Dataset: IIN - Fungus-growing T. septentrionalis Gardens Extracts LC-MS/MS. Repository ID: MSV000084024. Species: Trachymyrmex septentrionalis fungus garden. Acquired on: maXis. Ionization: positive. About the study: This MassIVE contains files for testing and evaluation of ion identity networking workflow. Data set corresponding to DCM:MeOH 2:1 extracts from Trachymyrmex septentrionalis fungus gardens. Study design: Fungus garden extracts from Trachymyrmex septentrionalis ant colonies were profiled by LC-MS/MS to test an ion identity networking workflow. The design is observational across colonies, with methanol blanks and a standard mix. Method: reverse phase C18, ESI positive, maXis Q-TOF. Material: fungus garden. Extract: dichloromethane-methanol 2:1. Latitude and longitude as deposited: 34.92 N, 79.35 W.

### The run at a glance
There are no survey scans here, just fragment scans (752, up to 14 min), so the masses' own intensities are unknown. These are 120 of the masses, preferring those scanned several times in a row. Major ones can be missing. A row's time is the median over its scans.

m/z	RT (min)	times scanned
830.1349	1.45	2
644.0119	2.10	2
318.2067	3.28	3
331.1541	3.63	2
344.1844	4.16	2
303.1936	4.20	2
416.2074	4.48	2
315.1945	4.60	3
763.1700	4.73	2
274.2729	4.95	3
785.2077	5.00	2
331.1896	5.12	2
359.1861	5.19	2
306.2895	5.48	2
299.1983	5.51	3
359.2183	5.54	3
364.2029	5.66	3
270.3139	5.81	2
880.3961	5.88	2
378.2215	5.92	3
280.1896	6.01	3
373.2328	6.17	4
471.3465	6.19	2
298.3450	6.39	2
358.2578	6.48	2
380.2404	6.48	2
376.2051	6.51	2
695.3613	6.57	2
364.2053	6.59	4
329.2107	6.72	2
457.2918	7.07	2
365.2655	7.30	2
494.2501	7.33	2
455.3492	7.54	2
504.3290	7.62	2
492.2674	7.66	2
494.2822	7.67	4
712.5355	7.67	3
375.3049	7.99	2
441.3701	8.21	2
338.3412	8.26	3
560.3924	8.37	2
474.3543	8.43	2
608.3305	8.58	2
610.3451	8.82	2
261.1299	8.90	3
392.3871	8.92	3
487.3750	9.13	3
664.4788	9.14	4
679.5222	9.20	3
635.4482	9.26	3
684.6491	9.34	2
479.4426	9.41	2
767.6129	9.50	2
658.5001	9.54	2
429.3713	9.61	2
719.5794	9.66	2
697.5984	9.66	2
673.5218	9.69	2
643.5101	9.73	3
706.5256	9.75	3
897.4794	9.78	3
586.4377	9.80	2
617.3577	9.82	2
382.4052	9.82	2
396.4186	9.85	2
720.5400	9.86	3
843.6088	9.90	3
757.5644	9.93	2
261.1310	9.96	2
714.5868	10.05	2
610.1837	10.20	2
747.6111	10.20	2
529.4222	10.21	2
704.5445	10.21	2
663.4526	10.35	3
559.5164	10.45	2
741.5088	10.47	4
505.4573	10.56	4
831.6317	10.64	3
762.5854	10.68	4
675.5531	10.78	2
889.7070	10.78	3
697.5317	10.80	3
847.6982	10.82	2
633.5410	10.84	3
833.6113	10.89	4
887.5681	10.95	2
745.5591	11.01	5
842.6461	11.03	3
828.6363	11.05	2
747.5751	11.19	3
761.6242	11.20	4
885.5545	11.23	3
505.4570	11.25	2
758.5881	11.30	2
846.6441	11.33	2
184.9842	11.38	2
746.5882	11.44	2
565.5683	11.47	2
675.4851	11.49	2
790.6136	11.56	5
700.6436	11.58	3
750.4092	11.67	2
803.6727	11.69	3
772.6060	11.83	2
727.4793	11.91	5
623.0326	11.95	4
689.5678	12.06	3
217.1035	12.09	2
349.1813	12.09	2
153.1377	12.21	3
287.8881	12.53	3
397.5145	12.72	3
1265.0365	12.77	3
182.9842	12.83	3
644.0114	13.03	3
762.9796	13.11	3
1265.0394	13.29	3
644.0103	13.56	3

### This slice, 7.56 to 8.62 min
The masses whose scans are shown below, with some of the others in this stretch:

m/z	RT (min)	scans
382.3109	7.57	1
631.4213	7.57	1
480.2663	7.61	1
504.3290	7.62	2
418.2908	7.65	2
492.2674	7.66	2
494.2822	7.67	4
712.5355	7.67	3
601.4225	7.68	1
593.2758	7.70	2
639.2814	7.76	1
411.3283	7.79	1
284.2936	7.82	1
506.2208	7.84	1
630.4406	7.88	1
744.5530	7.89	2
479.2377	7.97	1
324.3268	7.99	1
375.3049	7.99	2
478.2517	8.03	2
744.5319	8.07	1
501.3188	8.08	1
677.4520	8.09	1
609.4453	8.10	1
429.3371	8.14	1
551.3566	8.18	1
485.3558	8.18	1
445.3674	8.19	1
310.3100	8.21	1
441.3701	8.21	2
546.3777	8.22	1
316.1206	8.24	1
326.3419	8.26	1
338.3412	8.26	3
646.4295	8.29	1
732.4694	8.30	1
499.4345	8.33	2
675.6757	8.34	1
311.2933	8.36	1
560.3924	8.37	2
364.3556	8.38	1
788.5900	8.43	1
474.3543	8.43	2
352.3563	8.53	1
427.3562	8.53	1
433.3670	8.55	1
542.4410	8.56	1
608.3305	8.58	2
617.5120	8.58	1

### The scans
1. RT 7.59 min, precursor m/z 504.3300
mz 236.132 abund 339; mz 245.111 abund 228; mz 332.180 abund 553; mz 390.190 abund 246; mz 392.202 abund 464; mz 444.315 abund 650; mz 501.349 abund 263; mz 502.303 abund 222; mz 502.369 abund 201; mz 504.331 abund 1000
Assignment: C27H47NNaO6+; most likely C27H47NO6 as [M+Na]+. No structure assigned. This scan alone may not settle the call. Confidence 0.87.
Peak assignments: 504.331 C27H47NNaO6+ (precursor) | 392.202 C19H31NNaO6+ | 390.190 C19H29NNaO6+ | 332.180 C17H27NNaO4+

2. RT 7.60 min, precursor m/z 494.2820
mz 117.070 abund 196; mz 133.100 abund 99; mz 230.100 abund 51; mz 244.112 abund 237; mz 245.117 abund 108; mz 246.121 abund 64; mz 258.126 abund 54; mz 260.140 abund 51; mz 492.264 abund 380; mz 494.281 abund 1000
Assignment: By mass alone: 117.070 C9H9+. Formula: undetermined. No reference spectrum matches.

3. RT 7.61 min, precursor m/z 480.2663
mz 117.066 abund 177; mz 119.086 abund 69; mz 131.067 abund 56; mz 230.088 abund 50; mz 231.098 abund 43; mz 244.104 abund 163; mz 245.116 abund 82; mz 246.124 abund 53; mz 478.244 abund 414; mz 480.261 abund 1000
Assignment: By mass alone: 119.086 C9H11+. Formula: undetermined. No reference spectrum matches.

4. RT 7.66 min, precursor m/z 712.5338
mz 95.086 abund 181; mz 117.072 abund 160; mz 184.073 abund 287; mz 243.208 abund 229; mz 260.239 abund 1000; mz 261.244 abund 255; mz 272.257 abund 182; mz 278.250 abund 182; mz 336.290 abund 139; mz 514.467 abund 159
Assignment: Tentatively the lipid HexCer 34:3;O3 (C40H73NO9, [M+H]+). Confidence 0.64.
Peak assignments: 336.290 C21H38NO2+ | 278.250 C18H32NO+ | 272.257 C16H34NO2+ | 260.239 C18H30N+ | 243.208 C18H27+ | 95.086 C7H11+

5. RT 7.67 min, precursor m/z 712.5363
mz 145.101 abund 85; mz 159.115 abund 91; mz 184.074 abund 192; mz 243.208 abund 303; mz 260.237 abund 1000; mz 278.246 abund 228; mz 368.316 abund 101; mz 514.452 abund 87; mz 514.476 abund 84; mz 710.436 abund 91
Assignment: Tentatively the lipid HexCer 34:3;O3 (C40H73NO9, [M+H]+). Confidence 0.67.
Peak assignments: 368.316 C22H42NO3+ | 278.246 C18H32NO+ | 260.237 C18H30N+ | 145.101 C11H13+

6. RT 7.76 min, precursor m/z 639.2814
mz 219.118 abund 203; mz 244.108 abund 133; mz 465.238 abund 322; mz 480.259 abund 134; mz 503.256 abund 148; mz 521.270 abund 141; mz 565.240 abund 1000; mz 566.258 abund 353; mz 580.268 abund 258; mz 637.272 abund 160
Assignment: Formula: undetermined. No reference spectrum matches.

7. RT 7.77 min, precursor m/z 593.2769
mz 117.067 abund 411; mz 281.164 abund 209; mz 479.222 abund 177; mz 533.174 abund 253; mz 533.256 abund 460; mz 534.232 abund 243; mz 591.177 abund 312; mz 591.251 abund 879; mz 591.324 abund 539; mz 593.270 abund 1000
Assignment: Mass differences fit C2H4O2 to 533.256. Formula: undetermined. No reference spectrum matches.

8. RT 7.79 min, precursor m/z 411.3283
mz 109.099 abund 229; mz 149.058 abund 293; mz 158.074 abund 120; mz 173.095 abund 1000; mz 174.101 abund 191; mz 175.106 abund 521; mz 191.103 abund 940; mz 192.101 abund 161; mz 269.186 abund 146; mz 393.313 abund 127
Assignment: Ion formula probably C28H43O2+. Some main peaks are unassigned, so the spectrum may be mixed.

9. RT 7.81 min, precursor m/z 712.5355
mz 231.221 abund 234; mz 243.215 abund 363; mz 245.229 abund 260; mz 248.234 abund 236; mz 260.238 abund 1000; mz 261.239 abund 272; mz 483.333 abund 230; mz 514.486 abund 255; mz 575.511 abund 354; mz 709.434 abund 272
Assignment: Ion formula probably C40H74NO9+. Confidence 0.59.
Peak assignments: 514.486 C31H64NO4+ | 483.333 C27H47O7+ | 260.238 C18H30N+

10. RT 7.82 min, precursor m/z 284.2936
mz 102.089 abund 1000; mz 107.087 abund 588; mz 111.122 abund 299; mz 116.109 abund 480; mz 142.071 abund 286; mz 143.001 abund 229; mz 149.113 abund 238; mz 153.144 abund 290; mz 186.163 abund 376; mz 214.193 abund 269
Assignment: Formula: undetermined. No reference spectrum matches.

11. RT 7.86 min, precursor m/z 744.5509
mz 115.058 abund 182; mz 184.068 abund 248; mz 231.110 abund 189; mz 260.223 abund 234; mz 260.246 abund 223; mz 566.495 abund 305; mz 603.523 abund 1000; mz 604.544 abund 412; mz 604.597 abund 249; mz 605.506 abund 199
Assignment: Ion formula probably C41H79NO8P+.
Peak assignments: 605.506 C38H70O3P+ | 604.544 C35H75NO4P+ | 260.223 C14H30NO3+

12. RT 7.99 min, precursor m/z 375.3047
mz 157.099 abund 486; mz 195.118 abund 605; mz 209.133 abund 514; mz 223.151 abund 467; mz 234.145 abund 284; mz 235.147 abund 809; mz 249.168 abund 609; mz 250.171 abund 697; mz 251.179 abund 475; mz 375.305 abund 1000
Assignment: Ion formula probably C28H39+. This scan alone may not settle the call. Confidence 0.76.
Peak assignments: 375.305 C28H39+ (precursor) | 251.179 C19H23+ | 235.147 C18H19+ | 209.133 C16H17+ | 195.118 C15H15+

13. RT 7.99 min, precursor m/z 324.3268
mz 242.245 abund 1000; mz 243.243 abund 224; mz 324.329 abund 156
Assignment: Ion formula C21H42NO+; adduct and structure open. This scan alone may not settle the call. Some main peaks are unassigned, so the spectrum may be mixed.

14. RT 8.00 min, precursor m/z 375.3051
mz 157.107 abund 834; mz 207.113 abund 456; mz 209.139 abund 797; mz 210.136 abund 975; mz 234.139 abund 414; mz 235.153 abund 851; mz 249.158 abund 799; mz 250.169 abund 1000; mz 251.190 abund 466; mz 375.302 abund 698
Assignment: Ion formula probably C28H39+. This scan alone may not settle the call. Some main peaks are unassigned, so the spectrum may be mixed.

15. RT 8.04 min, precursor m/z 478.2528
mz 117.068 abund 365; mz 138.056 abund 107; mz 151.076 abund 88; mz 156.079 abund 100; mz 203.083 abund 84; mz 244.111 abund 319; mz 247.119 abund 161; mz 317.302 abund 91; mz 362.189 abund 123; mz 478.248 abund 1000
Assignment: By mass alone: 138.056 C7H8NO2+. Formula: undetermined. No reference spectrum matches.

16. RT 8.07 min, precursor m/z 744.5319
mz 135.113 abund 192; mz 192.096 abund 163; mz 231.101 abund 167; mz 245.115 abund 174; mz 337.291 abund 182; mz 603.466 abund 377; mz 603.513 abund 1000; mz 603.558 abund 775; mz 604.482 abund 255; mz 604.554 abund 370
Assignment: Mass differences fit C2H8NO4P to 603.513. Formula: undetermined. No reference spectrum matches.

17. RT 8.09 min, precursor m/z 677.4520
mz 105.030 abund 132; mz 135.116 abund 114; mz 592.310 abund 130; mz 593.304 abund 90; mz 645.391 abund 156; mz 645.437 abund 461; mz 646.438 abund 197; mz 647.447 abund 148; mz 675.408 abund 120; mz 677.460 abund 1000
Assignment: Formula: undetermined. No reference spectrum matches.

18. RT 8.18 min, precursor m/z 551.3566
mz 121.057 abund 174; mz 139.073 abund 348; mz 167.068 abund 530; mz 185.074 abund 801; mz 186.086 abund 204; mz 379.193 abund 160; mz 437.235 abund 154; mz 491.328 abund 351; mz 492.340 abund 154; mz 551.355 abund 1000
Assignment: Ion formula probably C29H52NaO8+. This scan alone may not settle the call.

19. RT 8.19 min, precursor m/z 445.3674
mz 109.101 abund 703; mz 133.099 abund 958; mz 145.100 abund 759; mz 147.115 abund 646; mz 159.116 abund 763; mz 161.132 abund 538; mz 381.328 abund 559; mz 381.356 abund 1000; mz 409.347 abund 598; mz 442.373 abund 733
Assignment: Ion formula C29H49O3+; adduct and structure open. Some main peaks are unassigned, so the spectrum may be mixed.

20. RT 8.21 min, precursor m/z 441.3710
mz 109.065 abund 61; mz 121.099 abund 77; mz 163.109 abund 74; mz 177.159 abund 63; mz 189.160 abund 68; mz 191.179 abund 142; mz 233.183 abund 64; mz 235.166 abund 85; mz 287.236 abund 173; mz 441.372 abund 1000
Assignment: C30H49O2+; most likely C30H48O2 as [M+H]+. No structure assigned.

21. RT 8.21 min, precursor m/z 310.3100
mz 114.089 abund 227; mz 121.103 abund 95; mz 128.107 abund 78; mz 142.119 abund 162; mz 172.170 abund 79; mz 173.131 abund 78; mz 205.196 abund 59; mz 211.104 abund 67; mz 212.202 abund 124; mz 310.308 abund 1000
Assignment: Ion formula probably C20H40NO+. This scan alone may not settle the call.

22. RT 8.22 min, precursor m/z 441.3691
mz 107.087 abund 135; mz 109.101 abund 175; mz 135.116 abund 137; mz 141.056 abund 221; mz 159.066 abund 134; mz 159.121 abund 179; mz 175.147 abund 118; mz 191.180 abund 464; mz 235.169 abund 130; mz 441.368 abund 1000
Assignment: By mass alone: 109.101 C8H13+, 107.087 C8H11+. Formula: undetermined. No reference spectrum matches.

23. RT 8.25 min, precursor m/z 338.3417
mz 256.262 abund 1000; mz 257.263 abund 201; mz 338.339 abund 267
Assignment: [M+H]+ of C22H43NO; a weak lead is N-cyclohexylhexadecanamide, CCCCCCCCCCCCCCCC(=O)NC1CCCCC1 or something close to it. This scan alone may not settle the call. Confidence 0.67.
Peak assignments: 338.339 C22H44NO+ (precursor) | 256.262 C16H34NO+ (loss of C6H10)

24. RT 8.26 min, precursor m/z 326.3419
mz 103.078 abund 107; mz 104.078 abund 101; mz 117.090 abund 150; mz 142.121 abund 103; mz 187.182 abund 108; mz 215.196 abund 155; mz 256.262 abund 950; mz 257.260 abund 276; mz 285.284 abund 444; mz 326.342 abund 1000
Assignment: Ion formula probably C21H44NO+.

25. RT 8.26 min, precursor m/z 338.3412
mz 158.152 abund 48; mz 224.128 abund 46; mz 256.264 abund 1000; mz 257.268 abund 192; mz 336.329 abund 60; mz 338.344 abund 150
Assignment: [M+H]+ of C22H43NO; probably N-cyclohexylhexadecanamide, CCCCCCCCCCCCCCCC(=O)NC1CCCCC1 or a near isomer. This scan alone may not settle the call. Confidence 0.70.
Peak assignments: 338.344 C22H44NO+ (precursor) | 256.264 C16H34NO+ (loss of C6H10)

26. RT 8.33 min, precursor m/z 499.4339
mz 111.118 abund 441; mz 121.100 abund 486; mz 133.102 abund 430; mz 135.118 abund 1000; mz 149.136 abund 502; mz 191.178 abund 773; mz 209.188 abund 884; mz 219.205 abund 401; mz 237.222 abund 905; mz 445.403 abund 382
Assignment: C30H59O5+; most likely C30H58O5 as [M+H]+. No structure assigned. Confidence 0.87.
Peak assignments: 445.403 C30H53O2+ (loss of 3 H2O) | 237.222 C16H29O+ | 191.178 C14H23+ | 135.118 C10H15+ | 133.102 C10H13+ | 121.100 C9H13+ | 111.118 C8H15+

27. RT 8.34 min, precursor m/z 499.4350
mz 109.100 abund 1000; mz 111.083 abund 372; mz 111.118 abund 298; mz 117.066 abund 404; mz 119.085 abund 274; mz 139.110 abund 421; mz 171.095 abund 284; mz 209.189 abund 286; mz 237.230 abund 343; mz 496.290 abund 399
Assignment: Ion formula probably C30H59O5+.

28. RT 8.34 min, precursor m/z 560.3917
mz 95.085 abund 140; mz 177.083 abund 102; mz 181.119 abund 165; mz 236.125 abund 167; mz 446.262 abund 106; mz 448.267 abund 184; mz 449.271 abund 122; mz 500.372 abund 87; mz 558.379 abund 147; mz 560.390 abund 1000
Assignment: C31H55NNaO6+; most likely C31H55NO6 as [M+Na]+. No structure assigned. This scan alone may not settle the call. Confidence 0.78.
Peak assignments: 560.390 C31H55NNaO6+ (precursor) | 448.267 C23H39NNaO6+ | 236.125 C11H19NNaO3+ | 181.119 C9H18NaO2+ | 95.085 C7H11+

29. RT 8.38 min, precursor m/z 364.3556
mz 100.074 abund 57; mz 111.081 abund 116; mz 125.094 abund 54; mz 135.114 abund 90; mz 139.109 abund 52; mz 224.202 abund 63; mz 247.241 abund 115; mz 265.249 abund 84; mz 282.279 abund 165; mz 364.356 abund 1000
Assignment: Formula candidates: C24H46NO+, score 0.53. Top candidate: [M+H]+ of C24H45NO. Under C24H46NO+: fragment formulas: 282.279 C18H36NO+, 247.241 C18H31+, 224.202 C14H26NO+, 111.081 C7H11O+, 100.074 C5H10NO+. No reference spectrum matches.

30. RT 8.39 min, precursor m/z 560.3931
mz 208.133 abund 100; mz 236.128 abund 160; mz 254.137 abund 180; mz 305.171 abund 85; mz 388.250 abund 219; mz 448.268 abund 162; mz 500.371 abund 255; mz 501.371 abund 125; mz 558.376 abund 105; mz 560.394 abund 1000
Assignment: C31H55NNaO6+; most likely C31H55NO6 as [M+Na]+. No structure assigned. Confidence 0.83.
Peak assignments: 560.394 C31H55NNaO6+ (precursor) | 500.371 C29H51NNaO4+ (loss of C2H4O2) | 448.268 C23H39NNaO6+ | 305.171 C16H26NaO4+ | 236.128 C13H18NO3+ | 208.133 C12H18NO2+

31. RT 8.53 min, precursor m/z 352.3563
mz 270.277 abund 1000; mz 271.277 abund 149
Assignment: C23H46NO+; most likely C23H45NO as [M+H]+. No structure assigned. Confidence 0.89.
Peak assignments: 270.277 C17H36NO+ (loss of C6H10)
Possible structures for C23H45NO [M+H]+ (probability): N-cyclohexylheptadecanamide, CCCCCCCCCCCCCCCCC(=O)NC1CCCCC1, p=0.25 | CCCCCCCCCCCCCCCC(=O)N(C)C1CCCCC1 (in silico), p=0.04 | not listed, p=0.71

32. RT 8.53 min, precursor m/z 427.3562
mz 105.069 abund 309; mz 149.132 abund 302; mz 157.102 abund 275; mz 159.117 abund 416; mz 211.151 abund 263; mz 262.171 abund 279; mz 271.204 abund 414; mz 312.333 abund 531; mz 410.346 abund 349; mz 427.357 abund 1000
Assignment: Ion formula probably C29H47O2+. Some main peaks are unassigned, so the spectrum may be mixed.

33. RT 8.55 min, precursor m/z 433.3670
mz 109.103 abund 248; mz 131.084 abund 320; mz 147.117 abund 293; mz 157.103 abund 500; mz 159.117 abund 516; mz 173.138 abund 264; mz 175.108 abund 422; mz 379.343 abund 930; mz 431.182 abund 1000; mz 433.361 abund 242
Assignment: Ion formula probably C28H49O3+. Some main peaks are unassigned, so the spectrum may be mixed.

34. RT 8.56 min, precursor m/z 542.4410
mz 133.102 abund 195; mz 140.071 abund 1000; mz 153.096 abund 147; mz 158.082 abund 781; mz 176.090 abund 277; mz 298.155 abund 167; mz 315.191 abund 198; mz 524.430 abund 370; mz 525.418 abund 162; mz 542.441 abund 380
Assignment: Ion formula probably C31H60NO6+. Confidence 0.62.
Peak assignments: 542.441 C31H60NO6+ (precursor) | 525.418 C31H57O6+ (loss of NH3) | 524.430 C31H58NO5+ (loss of H2O) | 158.082 C7H12NO3+ | 140.071 C7H10NO2+ | 133.102 C10H13+

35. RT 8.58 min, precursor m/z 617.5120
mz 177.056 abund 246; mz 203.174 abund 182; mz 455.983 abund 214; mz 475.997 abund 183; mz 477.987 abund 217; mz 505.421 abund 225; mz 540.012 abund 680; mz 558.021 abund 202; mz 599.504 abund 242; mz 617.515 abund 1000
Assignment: Ion formula probably C39H69O5+. Some main peaks are unassigned, so the spectrum may be mixed.

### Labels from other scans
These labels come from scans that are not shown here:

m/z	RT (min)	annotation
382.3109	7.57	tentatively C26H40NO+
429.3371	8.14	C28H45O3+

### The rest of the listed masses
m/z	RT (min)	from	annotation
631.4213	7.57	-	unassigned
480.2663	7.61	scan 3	unassigned
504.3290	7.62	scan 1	probably C27H47NO6 [M+Na]+
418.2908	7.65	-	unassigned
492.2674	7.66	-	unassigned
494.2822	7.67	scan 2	unassigned
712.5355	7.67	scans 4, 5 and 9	tentatively HexCer 34:3;O3, C40H73NO9 [M+H]+
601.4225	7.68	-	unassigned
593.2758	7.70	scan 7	unassigned
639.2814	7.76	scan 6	unassigned
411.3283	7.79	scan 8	tentatively C28H43O2+ (the spectrum may be mixed)
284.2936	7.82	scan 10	unassigned
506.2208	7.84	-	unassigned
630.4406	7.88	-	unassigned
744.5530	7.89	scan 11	tentatively C41H79NO8P+
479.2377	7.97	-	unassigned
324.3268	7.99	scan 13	probably C21H42NO+ (the spectrum may be mixed)
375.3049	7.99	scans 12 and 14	tentatively C28H39+
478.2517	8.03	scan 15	unassigned
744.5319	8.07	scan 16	unassigned
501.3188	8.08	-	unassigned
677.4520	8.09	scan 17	unassigned
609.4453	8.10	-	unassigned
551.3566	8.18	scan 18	tentatively C29H52NaO8+
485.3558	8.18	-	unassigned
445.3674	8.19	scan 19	probably C29H49O3+ (the spectrum may be mixed)
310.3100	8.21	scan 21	tentatively C20H40NO+
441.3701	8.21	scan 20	probably C30H48O2 [M+H]+
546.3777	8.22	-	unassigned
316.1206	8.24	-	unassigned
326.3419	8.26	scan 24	tentatively C21H44NO+
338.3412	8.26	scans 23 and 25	likely N-cyclohexylhexadecanamide or an isomer, C22H43NO [M+H]+, usually a lab contaminant
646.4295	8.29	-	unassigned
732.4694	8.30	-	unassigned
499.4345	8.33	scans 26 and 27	probably C30H58O5 [M+H]+
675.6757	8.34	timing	probably [2M+H]+ of the molecule that gives 338.3412 (likely N-cyclohexylhexadecanamide or an isomer), usually a lab contaminant
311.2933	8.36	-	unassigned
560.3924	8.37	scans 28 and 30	probably C31H55NO6 [M+Na]+
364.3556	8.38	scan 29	unassigned
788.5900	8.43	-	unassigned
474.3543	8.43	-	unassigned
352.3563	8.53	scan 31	probably C23H45NO [M+H]+
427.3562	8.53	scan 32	tentatively C29H47O2+ (the spectrum may be mixed)
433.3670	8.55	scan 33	tentatively C28H49O3+ (the spectrum may be mixed)
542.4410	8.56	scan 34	tentatively C31H60NO6+
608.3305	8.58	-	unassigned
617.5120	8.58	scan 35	tentatively C39H69O5+ (the spectrum may be mixed)

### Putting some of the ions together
- At 8.26 min, 2 masses probably come from one molecule, likely N-cyclohexylhexadecanamide or an isomer (C22H43NO), usually a lab contaminant: 338.3412 [M+H]+ and 675.6757 [2M+H]+.